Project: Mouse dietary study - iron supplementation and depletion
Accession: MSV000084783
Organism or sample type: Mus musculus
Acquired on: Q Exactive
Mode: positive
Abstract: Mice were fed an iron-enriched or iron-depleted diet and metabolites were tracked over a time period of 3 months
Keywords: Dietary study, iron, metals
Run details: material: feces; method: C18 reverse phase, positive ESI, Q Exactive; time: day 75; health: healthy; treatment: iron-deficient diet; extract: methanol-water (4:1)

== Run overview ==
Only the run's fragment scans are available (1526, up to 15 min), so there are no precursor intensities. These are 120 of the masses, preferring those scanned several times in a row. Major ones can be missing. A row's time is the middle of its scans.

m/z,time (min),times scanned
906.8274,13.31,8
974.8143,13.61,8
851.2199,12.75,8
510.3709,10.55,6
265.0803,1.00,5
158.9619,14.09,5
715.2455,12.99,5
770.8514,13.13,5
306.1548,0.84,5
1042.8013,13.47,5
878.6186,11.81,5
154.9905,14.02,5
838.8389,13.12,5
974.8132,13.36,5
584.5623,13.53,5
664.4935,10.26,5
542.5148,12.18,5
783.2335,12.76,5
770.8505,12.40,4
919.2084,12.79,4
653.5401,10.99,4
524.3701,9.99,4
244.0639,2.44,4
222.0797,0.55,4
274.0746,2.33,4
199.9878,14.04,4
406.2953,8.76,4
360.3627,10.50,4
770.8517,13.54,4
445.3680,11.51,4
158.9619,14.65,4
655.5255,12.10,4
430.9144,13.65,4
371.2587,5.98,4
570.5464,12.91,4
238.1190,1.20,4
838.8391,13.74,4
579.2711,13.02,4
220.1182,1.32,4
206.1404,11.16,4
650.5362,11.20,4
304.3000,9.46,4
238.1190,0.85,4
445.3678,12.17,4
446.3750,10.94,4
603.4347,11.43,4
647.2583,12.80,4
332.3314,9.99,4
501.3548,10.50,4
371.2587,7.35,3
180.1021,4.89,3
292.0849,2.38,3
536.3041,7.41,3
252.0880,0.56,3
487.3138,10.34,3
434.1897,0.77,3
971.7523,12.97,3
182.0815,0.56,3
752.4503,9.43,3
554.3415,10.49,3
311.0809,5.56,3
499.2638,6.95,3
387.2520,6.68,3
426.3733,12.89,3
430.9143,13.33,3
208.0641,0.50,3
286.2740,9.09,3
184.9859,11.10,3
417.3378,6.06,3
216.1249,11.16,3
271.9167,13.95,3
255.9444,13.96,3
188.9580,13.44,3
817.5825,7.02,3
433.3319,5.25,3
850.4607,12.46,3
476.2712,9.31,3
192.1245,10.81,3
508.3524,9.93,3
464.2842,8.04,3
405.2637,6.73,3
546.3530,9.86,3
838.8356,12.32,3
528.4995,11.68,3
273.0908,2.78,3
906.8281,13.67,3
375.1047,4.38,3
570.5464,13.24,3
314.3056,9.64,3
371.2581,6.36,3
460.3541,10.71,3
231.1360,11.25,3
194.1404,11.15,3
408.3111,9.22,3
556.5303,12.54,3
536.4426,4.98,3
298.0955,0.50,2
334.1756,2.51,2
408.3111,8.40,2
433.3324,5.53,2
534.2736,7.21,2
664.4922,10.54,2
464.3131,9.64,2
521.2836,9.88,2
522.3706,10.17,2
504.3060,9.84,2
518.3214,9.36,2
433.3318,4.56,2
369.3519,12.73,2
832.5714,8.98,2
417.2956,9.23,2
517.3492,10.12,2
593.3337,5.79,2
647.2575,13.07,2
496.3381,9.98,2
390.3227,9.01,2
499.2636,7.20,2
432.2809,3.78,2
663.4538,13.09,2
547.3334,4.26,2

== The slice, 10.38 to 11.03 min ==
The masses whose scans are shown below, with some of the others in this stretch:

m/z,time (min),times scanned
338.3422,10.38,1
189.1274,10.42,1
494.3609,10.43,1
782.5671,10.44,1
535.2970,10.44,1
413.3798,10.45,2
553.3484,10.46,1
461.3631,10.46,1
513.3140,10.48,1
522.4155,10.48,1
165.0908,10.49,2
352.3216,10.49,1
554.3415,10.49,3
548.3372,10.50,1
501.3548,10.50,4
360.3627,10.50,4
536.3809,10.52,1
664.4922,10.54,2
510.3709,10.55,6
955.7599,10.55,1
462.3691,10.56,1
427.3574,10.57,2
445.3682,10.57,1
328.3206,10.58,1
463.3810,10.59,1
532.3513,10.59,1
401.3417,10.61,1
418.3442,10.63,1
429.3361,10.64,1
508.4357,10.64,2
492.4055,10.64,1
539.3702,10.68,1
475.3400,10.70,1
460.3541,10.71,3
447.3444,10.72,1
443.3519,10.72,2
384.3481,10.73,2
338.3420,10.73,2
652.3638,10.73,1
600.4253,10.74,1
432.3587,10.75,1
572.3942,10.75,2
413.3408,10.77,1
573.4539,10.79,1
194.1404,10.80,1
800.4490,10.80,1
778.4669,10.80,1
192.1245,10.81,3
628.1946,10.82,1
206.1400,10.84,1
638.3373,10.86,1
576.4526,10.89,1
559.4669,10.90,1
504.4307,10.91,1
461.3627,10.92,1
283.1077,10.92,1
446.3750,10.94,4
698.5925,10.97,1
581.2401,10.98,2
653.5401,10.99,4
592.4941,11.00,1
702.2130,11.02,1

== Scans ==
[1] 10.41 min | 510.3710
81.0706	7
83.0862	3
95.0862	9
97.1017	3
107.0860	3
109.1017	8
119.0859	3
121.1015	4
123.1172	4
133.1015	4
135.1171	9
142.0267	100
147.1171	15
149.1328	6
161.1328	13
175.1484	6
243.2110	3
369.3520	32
Level 2: C29H52NO4P | [M+H]+ | CC(C)CCCC(C)C1CCC2C3CC=C4CC(OP(=O)(O)OCCN)CCC4(C)C3CCC12C.
Fragment ions:
m/z 369.3520 C27H45+
m/z 243.2110 C18H27+
m/z 175.1484 C13H19+
m/z 161.1328 C12H17+
m/z 149.1328 C11H17+
m/z 147.1171 C11H15+
m/z 142.0267 C2H9NO4P+
m/z 135.1171 C10H15+
m/z 133.1015 C10H13+
m/z 123.1172 C9H15+
m/z 121.1015 C9H13+
m/z 119.0859 C9H11+
m/z 109.1017 C8H13+
m/z 107.0860 C8H11+
m/z 97.1017 C7H13+
m/z 95.0862 C7H11+
m/z 83.0862 C6H11+
m/z 81.0706 C6H9+

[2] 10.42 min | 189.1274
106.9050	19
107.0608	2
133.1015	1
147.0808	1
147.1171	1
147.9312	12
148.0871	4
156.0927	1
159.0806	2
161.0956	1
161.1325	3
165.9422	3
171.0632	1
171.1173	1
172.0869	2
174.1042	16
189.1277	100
Ion formula probably C13H17O+. The call may need more than this one scan.

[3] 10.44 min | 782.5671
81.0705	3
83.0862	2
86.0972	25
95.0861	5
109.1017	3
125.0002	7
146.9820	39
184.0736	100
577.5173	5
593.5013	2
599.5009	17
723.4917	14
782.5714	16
Ion formula probably C42H82NNaO8P+. Confidence 0.64.
Fragment ions:
m/z 782.5714 precursor
m/z 599.5009 C37H68NaO4+
m/z 577.5173 C35H70NaO4+
m/z 146.9820 C2H5NaO4P+
m/z 95.0861 C7H11+
m/z 86.0972 C5H12N+

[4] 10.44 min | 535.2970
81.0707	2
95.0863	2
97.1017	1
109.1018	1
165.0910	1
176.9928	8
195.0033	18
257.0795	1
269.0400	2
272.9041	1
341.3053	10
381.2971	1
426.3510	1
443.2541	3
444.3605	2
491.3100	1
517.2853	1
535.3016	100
Fragments with one fitting formula: 109.1018 C8H13+, 95.0863 C7H11+, 81.0707 C6H9+.

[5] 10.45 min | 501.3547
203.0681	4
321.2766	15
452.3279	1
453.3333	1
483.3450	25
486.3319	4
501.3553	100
Likely formula C29H50O5 ([M+Na]+, ion C29H50NaO5+). Confidence 0.86.
Fragment ions:
m/z 501.3553 precursor
m/z 486.3319 C28H47NaO5+•
m/z 483.3450 C29H48NaO4+
m/z 321.2766 C19H38NaO2+
m/z 203.0681 C10H12NaO3+

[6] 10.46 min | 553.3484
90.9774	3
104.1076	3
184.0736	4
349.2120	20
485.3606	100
Tentative formulas, best first: C29H49N2O8+, score 0.41.

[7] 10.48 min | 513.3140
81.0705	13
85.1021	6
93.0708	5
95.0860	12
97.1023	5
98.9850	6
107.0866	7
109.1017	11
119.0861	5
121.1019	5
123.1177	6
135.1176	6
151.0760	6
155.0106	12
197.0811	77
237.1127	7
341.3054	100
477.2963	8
Fragments with one fitting formula: 151.0760 C9H11O2+, 135.1176 C10H15+, 123.1177 C9H15+, 121.1019 C9H13+, 109.1017 C8H13+, 95.0860 C7H11+, 85.1021 C6H13+, 81.0705 C6H9+.

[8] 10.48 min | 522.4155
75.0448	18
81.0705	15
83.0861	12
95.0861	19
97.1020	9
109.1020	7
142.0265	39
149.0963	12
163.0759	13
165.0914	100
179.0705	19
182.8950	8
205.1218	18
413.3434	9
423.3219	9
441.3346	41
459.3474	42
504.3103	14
Likely formula C31H52O5 ([M+NH4]+, ion C31H56NO5+). Confidence 0.87. Class: Prenol lipids.
Fragment ions:
m/z 459.3474 C29H47O4+
m/z 413.3434 C28H45O2+
m/z 179.0705 C10H11O3+
m/z 165.0914 C10H13O2+
m/z 163.0759 C10H11O2+
m/z 149.0963 C10H13O+
m/z 142.0265 C6H6O4+•
m/z 109.1020 C8H13+
m/z 97.1020 C7H13+
m/z 95.0861 C7H11+
m/z 83.0861 C6H11+
m/z 81.0705 C6H9+
m/z 75.0448 C3H7O2+

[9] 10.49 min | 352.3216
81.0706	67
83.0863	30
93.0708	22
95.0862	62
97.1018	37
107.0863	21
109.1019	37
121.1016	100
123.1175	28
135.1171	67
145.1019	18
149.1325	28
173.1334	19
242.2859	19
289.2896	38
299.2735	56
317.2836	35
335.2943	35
Composition C22H42NO2+; not identified further. Confidence 1.00.
Fragment ions:
m/z 335.2943 C22H39O2+
m/z 317.2836 C22H37O+
m/z 299.2735 C22H35+
m/z 289.2896 C21H37+
m/z 173.1334 C13H17+
m/z 149.1325 C11H17+
m/z 145.1019 C11H13+
m/z 135.1171 C10H15+
m/z 123.1175 C9H15+
m/z 121.1016 C9H13+
m/z 109.1019 C8H13+
m/z 107.0863 C8H11+
m/z 97.1018 C7H13+
m/z 95.0862 C7H11+
m/z 93.0708 C7H9+
m/z 83.0863 C6H11+
m/z 81.0706 C6H9+

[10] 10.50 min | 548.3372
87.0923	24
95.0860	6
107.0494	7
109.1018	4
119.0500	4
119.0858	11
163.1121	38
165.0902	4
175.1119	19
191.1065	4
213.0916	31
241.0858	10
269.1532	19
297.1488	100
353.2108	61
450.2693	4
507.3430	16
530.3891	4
Fragments with one fitting formula: 163.1121 C11H15O+, 119.0858 C9H11+, 107.0494 C7H7O+, 95.0860 C7H11+, 87.0923 C4H11N2+.

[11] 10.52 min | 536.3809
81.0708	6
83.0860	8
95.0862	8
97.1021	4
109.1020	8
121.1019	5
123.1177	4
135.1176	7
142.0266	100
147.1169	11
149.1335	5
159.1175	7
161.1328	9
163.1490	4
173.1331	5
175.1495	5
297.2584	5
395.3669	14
Fragments with one fitting formula: 173.1331 C13H17+, 161.1328 C12H17+, 159.1175 C12H15+, 147.1169 C11H15+, 135.1176 C10H15+, 109.1020 C8H13+, 95.0862 C7H11+, 83.0860 C6H11+.

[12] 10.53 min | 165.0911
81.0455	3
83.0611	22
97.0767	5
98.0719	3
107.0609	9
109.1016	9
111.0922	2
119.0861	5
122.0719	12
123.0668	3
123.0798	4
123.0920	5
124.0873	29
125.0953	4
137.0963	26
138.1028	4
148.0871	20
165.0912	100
Composition C10H13O2+; not identified further. A better scan would help confirm this.

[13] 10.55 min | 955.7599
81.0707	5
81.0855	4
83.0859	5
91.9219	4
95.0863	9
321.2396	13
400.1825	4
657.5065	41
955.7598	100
Ion formula probably C57H104NaO9+.
Fragment ions:
m/z 955.7598 precursor
m/z 657.5065 C39H70NaO6+
m/z 321.2396 C18H34NaO3+
m/z 95.0863 C7H11+
m/z 83.0859 C6H11+
m/z 81.0707 C6H9+

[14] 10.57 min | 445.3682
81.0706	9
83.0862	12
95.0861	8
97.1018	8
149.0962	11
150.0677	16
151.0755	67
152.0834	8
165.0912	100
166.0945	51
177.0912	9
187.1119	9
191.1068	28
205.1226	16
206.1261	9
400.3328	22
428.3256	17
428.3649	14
Likely formula C29H48O3 ([M+H]+, ion C29H49O3+). Confidence 0.71. Class: Prenol lipids.
Fragment ions:
m/z 428.3649 C29H48O2+•
m/z 205.1226 C13H17O2+
m/z 191.1068 C12H15O2+
m/z 187.1119 C13H15O+
m/z 177.0912 C11H13O2+
m/z 165.0912 C10H13O2+
m/z 151.0755 C9H11O2+
m/z 150.0677 C9H10O2+•
m/z 149.0962 C10H13O+
m/z 97.1018 C7H13+
m/z 95.0861 C7H11+
m/z 83.0862 C6H11+
m/z 81.0706 C6H9+

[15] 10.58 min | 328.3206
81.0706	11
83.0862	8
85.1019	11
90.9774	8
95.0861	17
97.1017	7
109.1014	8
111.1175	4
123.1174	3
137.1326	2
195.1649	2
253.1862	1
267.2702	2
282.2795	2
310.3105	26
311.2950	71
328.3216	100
[M+H]+ of C20H41NO2; probably NAE 18:0, CCCCCCCCCCCCCCCCCC(=O)NCCO or a near isomer. Confidence 0.82. Class: Organonitrogen compounds.
Fragment ions:
m/z 328.3216 precursor
m/z 311.2950 C20H39O2+
m/z 310.3105 C20H40NO+
m/z 111.1175 C8H15+
m/z 109.1014 C8H13+
m/z 97.1017 C7H13+
m/z 95.0861 C7H11+
m/z 85.1019 C6H13+
m/z 83.0862 C6H11+
m/z 81.0706 C6H9+

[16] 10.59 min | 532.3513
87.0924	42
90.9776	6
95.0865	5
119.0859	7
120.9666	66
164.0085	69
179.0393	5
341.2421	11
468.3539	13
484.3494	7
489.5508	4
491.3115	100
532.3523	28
Comes out with scan 1, and together they fit one molecule, C29H52NO4P, as [M+H]+ there and [M+Na]+ here. The ion is then C29H52NNaO4P+.

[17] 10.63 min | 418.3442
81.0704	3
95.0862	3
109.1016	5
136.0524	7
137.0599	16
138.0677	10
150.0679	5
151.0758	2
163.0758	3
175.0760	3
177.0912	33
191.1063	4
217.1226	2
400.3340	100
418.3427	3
Tentative formulas, best first: C25H44N3O2+, score 0.72. If right, neutral C25H43N3O2, [M+H]+. If C25H44N3O2+: fragment formulas: 400.3340 C25H42N3O+, 177.0912 C11H13O2+, 137.0599 C8H9O2+, 109.1016 C8H13+. Losses from the precursor: H2O to 400.3340.

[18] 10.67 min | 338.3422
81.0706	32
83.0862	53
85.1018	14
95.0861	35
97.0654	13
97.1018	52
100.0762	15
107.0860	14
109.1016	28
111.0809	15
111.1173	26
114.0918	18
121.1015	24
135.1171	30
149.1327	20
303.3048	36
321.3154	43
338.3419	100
FA 22:1 amide, C22H43NO, [M+H]+ (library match). The chain is known only by its carbons and double bonds. (fatty acid amide).
Fragment ions:
m/z 338.3419 precursor
m/z 321.3154 C22H41O+
m/z 303.3048 C22H39+
m/z 149.1327 C11H17+
m/z 135.1171 C10H15+
m/z 121.1015 C9H13+
m/z 114.0918 C6H12NO+
m/z 111.1173 C8H15+
m/z 111.0809 C7H11O+
m/z 109.1016 C8H13+
m/z 107.0860 C8H11+
m/z 100.0762 C5H10NO+
m/z 97.1018 C7H13+
m/z 97.0654 C6H9O+
m/z 95.0861 C7H11+
m/z 85.1018 C6H13+
m/z 83.0862 C6H11+
m/z 81.0706 C6H9+

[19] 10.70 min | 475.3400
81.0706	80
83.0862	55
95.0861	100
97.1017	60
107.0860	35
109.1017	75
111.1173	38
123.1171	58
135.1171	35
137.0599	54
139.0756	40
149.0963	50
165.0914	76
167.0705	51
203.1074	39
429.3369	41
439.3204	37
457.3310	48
Ion formula probably C29H47O5+. Confidence 0.84.
Fragment ions:
m/z 457.3310 C29H45O4+
m/z 439.3204 C29H43O3+
m/z 429.3369 C28H45O3+
m/z 203.1074 C13H15O2+
m/z 167.0705 C9H11O3+
m/z 165.0914 C10H13O2+
m/z 149.0963 C10H13O+
m/z 139.0756 C8H11O2+
m/z 137.0599 C8H9O2+
m/z 135.1171 C10H15+
m/z 123.1171 C9H15+
m/z 111.1173 C8H15+
m/z 109.1017 C8H13+
m/z 107.0860 C8H11+
m/z 97.1017 C7H13+
m/z 95.0861 C7H11+
m/z 83.0862 C6H11+
m/z 81.0706 C6H9+

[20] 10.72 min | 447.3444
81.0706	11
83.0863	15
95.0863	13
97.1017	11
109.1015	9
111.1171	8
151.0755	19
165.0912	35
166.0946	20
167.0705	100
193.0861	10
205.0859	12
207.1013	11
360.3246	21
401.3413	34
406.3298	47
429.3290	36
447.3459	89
Fragments with one fitting formula: 111.1171 C8H15+, 109.1015 C8H13+, 97.1017 C7H13+, 95.0863 C7H11+, 83.0863 C6H11+, 81.0706 C6H9+.

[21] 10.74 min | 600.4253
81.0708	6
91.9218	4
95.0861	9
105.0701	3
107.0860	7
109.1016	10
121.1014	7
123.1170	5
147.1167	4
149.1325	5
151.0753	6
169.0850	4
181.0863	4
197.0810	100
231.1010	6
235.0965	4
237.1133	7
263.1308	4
Ion formula probably C36H58NO6+. Confidence 0.69.
Fragment ions:
m/z 237.1133 C13H17O4+
m/z 197.0810 C10H13O4+
m/z 151.0753 C9H11O2+
m/z 149.1325 C11H17+
m/z 123.1170 C9H15+
m/z 121.1014 C9H13+
m/z 109.1016 C8H13+
m/z 107.0860 C8H11+
m/z 95.0861 C7H11+
m/z 81.0708 C6H9+

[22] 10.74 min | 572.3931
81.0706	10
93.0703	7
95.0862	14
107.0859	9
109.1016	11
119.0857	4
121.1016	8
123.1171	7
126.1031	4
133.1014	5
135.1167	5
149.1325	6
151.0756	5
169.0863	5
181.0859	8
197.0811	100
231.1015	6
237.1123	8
Likely formula C34H50O6 ([M+NH4]+, ion C34H54NO6+). Confidence 0.84.
Fragment ions:
m/z 237.1123 C13H17O4+
m/z 231.1015 C14H15O3+
m/z 197.0811 C10H13O4+
m/z 181.0859 C10H13O3+
m/z 169.0863 C9H13O3+
m/z 151.0756 C9H11O2+
m/z 149.1325 C11H17+
m/z 135.1167 C10H15+
m/z 133.1014 C10H13+
m/z 123.1171 C9H15+
m/z 121.1016 C9H13+
m/z 109.1016 C8H13+
m/z 107.0859 C8H11+
m/z 95.0862 C7H11+
m/z 93.0703 C7H9+
m/z 81.0706 C6H9+

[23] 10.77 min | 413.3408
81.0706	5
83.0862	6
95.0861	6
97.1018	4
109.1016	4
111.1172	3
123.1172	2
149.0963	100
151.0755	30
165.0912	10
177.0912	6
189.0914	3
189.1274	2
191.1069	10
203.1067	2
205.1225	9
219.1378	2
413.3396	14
Composition C28H45O2+; not identified further. Confidence 0.99. Class: Prenol lipids.
Fragment ions:
m/z 413.3396 precursor
m/z 205.1225 C13H17O2+
m/z 191.1069 C12H15O2+
m/z 177.0912 C11H13O2+
m/z 165.0912 C10H13O2+
m/z 151.0755 C9H11O2+
m/z 149.0963 C10H13O+
m/z 95.0861 C7H11+
m/z 83.0862 C6H11+
m/z 81.0706 C6H9+
Candidates for C28H44O2 [M+H]+, with the chance of each:
CC(C)=CCCC(C)CCCC(C)=CCCC1(C)CCc2cc(O)c(C)c(C)c2O1: 27%
CC(=CCCC1(C)CCc2c(C)c(O)cc(C)c2O1)CCC=C(C)CCCC(C)C: 13%
not listed: 60%

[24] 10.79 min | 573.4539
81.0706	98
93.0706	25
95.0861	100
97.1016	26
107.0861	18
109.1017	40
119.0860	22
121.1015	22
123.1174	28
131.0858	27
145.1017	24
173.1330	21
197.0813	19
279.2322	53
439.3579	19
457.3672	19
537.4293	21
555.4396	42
Ion formula probably C36H61O5+. A better scan would help confirm this. Confidence 0.51.
Fragment ions:
m/z 457.3672 C30H49O3+
m/z 439.3579 C30H47O2+
m/z 279.2322 C18H31O2+
m/z 197.0813 C10H13O4+
m/z 173.1330 C13H17+
m/z 145.1017 C11H13+
m/z 131.0858 C10H11+
m/z 123.1174 C9H15+
m/z 121.1015 C9H13+
m/z 119.0860 C9H11+
m/z 109.1017 C8H13+
m/z 107.0861 C8H11+
m/z 97.1016 C7H13+
m/z 95.0861 C7H11+
m/z 93.0706 C7H9+
m/z 81.0706 C6H9+

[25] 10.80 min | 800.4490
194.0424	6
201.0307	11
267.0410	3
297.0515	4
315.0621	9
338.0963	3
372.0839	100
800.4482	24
Ion formula probably C41H67N3NaO9S+. Confidence 0.50.
Fragment ions:
m/z 800.4482 precursor
m/z 194.0424 C7H9NNaO4+
Candidates for C41H67N3O9S [M+Na]+, with the chance of each:
CC(=O)NC(CCC(=O)NC(CSCc1c(O)c(C)c(C)c2c1CCC(C)(CCCC(C)CCCC(C)CCCC(C)C)O2)C(=O)NCC(=O)O)C(=O)O (in silico): 14%
not listed: 86%

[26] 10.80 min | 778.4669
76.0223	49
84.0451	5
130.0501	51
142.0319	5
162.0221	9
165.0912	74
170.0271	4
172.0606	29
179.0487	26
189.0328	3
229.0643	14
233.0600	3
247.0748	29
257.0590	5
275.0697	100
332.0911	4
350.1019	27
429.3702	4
Ion formula probably C41H68N3O9S+. Confidence 0.59.
Fragment ions:
m/z 332.0911 C12H18N3O6S+
m/z 229.0643 C9H13N2O3S+
m/z 172.0606 C7H10NO4+
m/z 170.0271 C7H8NO2S+
m/z 165.0912 C10H13O2+
m/z 162.0221 C5H8NO3S+
m/z 142.0319 C6H8NOS+
m/z 130.0501 C5H8NO3+
m/z 84.0451 C4H6NO+
m/z 76.0223 C2H6NS+

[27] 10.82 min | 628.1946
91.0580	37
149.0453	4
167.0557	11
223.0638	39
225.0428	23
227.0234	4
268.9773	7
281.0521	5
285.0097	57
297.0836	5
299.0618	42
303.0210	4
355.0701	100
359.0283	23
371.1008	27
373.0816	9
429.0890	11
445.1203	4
Reads as siloxane background ion. Confidence 0.95.

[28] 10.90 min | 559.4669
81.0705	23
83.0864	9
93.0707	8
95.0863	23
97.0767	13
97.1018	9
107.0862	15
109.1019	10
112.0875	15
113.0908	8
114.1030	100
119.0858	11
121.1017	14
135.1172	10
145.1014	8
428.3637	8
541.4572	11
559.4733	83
Losses from the precursor: H2O to 541.4572. Fragments with one fitting formula: 145.1014 C11H13+, 135.1172 C10H15+, 121.1017 C9H13+, 119.0858 C9H11+, 114.1030 C5H12N3+, 112.0875 C5H10N3+, 109.1019 C8H13+, 107.0862 C8H11+, 97.1018 C7H13+, 97.0767 C5H9N2+, 95.0863 C7H11+, 93.0707 C7H9+, 83.0864 C6H11+, 81.0705 C6H9+.

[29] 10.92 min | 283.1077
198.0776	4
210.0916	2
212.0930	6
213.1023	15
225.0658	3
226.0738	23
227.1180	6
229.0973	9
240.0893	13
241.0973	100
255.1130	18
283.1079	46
Ion formula probably C16H15N2O3+. The call may need more than this one scan. Confidence 0.60.
Fragment ions:
m/z 283.1079 precursor
m/z 255.1130 C15H15N2O2+
m/z 241.0973 C14H13N2O2+
m/z 240.0893 C14H12N2O2+•
m/z 229.0973 C13H13N2O2+
m/z 227.1180 C14H15N2O+
m/z 226.0738 C13H10N2O2+•
m/z 213.1023 C13H13N2O+

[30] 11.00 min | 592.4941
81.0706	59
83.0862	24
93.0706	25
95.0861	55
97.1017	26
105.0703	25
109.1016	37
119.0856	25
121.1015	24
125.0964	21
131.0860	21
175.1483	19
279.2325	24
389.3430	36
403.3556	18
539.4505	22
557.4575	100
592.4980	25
Composition C36H66NO5+; not identified further. This ion alone may not settle the call. Confidence 0.90.
Fragment ions:
m/z 592.4980 precursor
m/z 557.4575 C36H61O4+
m/z 389.3430 C26H45O2+
m/z 279.2325 C18H31O2+
m/z 175.1483 C13H19+
m/z 131.0860 C10H11+
m/z 125.0964 C8H13O+
m/z 121.1015 C9H13+
m/z 119.0856 C9H11+
m/z 109.1016 C8H13+
m/z 105.0703 C8H9+
m/z 97.1017 C7H13+
m/z 95.0861 C7H11+
m/z 93.0706 C7H9+
m/z 83.0862 C6H11+
m/z 81.0706 C6H9+

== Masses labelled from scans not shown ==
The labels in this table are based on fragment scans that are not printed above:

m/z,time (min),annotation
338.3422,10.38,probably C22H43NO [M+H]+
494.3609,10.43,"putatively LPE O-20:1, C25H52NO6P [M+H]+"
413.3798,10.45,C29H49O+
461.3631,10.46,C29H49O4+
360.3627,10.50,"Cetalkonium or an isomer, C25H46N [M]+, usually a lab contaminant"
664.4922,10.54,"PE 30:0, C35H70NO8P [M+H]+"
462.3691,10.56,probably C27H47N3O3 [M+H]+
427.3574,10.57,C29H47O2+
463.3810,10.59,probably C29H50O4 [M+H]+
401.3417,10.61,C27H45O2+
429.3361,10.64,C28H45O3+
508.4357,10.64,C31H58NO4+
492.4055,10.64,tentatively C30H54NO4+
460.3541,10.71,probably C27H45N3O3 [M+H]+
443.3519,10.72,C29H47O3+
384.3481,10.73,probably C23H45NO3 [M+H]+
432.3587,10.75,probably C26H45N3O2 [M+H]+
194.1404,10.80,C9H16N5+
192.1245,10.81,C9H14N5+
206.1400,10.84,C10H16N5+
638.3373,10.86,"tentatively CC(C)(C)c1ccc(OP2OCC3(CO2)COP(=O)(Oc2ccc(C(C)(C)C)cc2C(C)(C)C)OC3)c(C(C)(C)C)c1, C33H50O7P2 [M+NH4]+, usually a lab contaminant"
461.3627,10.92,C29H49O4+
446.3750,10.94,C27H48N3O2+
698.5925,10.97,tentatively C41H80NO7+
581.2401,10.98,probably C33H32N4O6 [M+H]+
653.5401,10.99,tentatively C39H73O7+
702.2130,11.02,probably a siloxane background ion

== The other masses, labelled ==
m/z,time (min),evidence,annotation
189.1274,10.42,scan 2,tentatively C13H17O+
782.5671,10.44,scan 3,tentatively C42H82NNaO8P+
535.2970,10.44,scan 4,unlabelled
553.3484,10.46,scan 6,unlabelled
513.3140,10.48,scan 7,unlabelled
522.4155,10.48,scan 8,probably C31H52O5 [M+NH4]+
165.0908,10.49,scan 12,probably C10H13O2+
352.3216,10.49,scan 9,C22H42NO2+
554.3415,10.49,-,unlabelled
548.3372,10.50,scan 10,unlabelled
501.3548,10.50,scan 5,probably C29H50O5 [M+Na]+
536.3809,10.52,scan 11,unlabelled
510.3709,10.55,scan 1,"putatively CC(C)CCCC(C)C1CCC2C3CC=C4CC(OP(=O)(O)OCCN)CCC4(C)C3CCC12C, C29H52NO4P [M+H]+"
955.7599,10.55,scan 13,tentatively C57H104NaO9+
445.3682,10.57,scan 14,probably C29H48O3 [M+H]+
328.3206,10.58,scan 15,"likely NAE 18:0 or an isomer, C20H41NO2 [M+H]+"
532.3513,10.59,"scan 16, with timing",probably [M+Na]+ of the molecule that gives 510.3709 (C29H52NO4P)
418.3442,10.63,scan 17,unlabelled
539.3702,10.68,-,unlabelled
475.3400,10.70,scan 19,tentatively C29H47O5+
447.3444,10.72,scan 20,unlabelled
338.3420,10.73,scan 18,"putatively FA 22:1 amide, C22H43NO [M+H]+, usually a lab contaminant"
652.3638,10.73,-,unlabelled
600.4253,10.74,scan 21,tentatively C36H58NO6+
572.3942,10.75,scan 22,probably C34H50O6 [M+NH4]+
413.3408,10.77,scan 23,C28H45O2+
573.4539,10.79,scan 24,tentatively C36H61O5+
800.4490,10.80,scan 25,tentatively C41H67N3NaO9S+
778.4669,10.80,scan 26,tentatively C41H68N3O9S+
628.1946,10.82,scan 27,probably a siloxane background ion
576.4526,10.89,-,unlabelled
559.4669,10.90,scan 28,unlabelled
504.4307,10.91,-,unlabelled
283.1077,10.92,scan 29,tentatively C16H15N2O3+
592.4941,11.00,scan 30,probably C36H66NO5+

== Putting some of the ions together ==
- At 10.55 min, 2 masses probably come from one molecule, putatively CC(C)CCCC(C)C1CCC2C3CC=C4CC(OP(=O)(O)OCCN)CCC4(C)C3CCC12C (C29H52NO4P): 510.3709 [M+H]+ and 532.3513 [M+Na]+.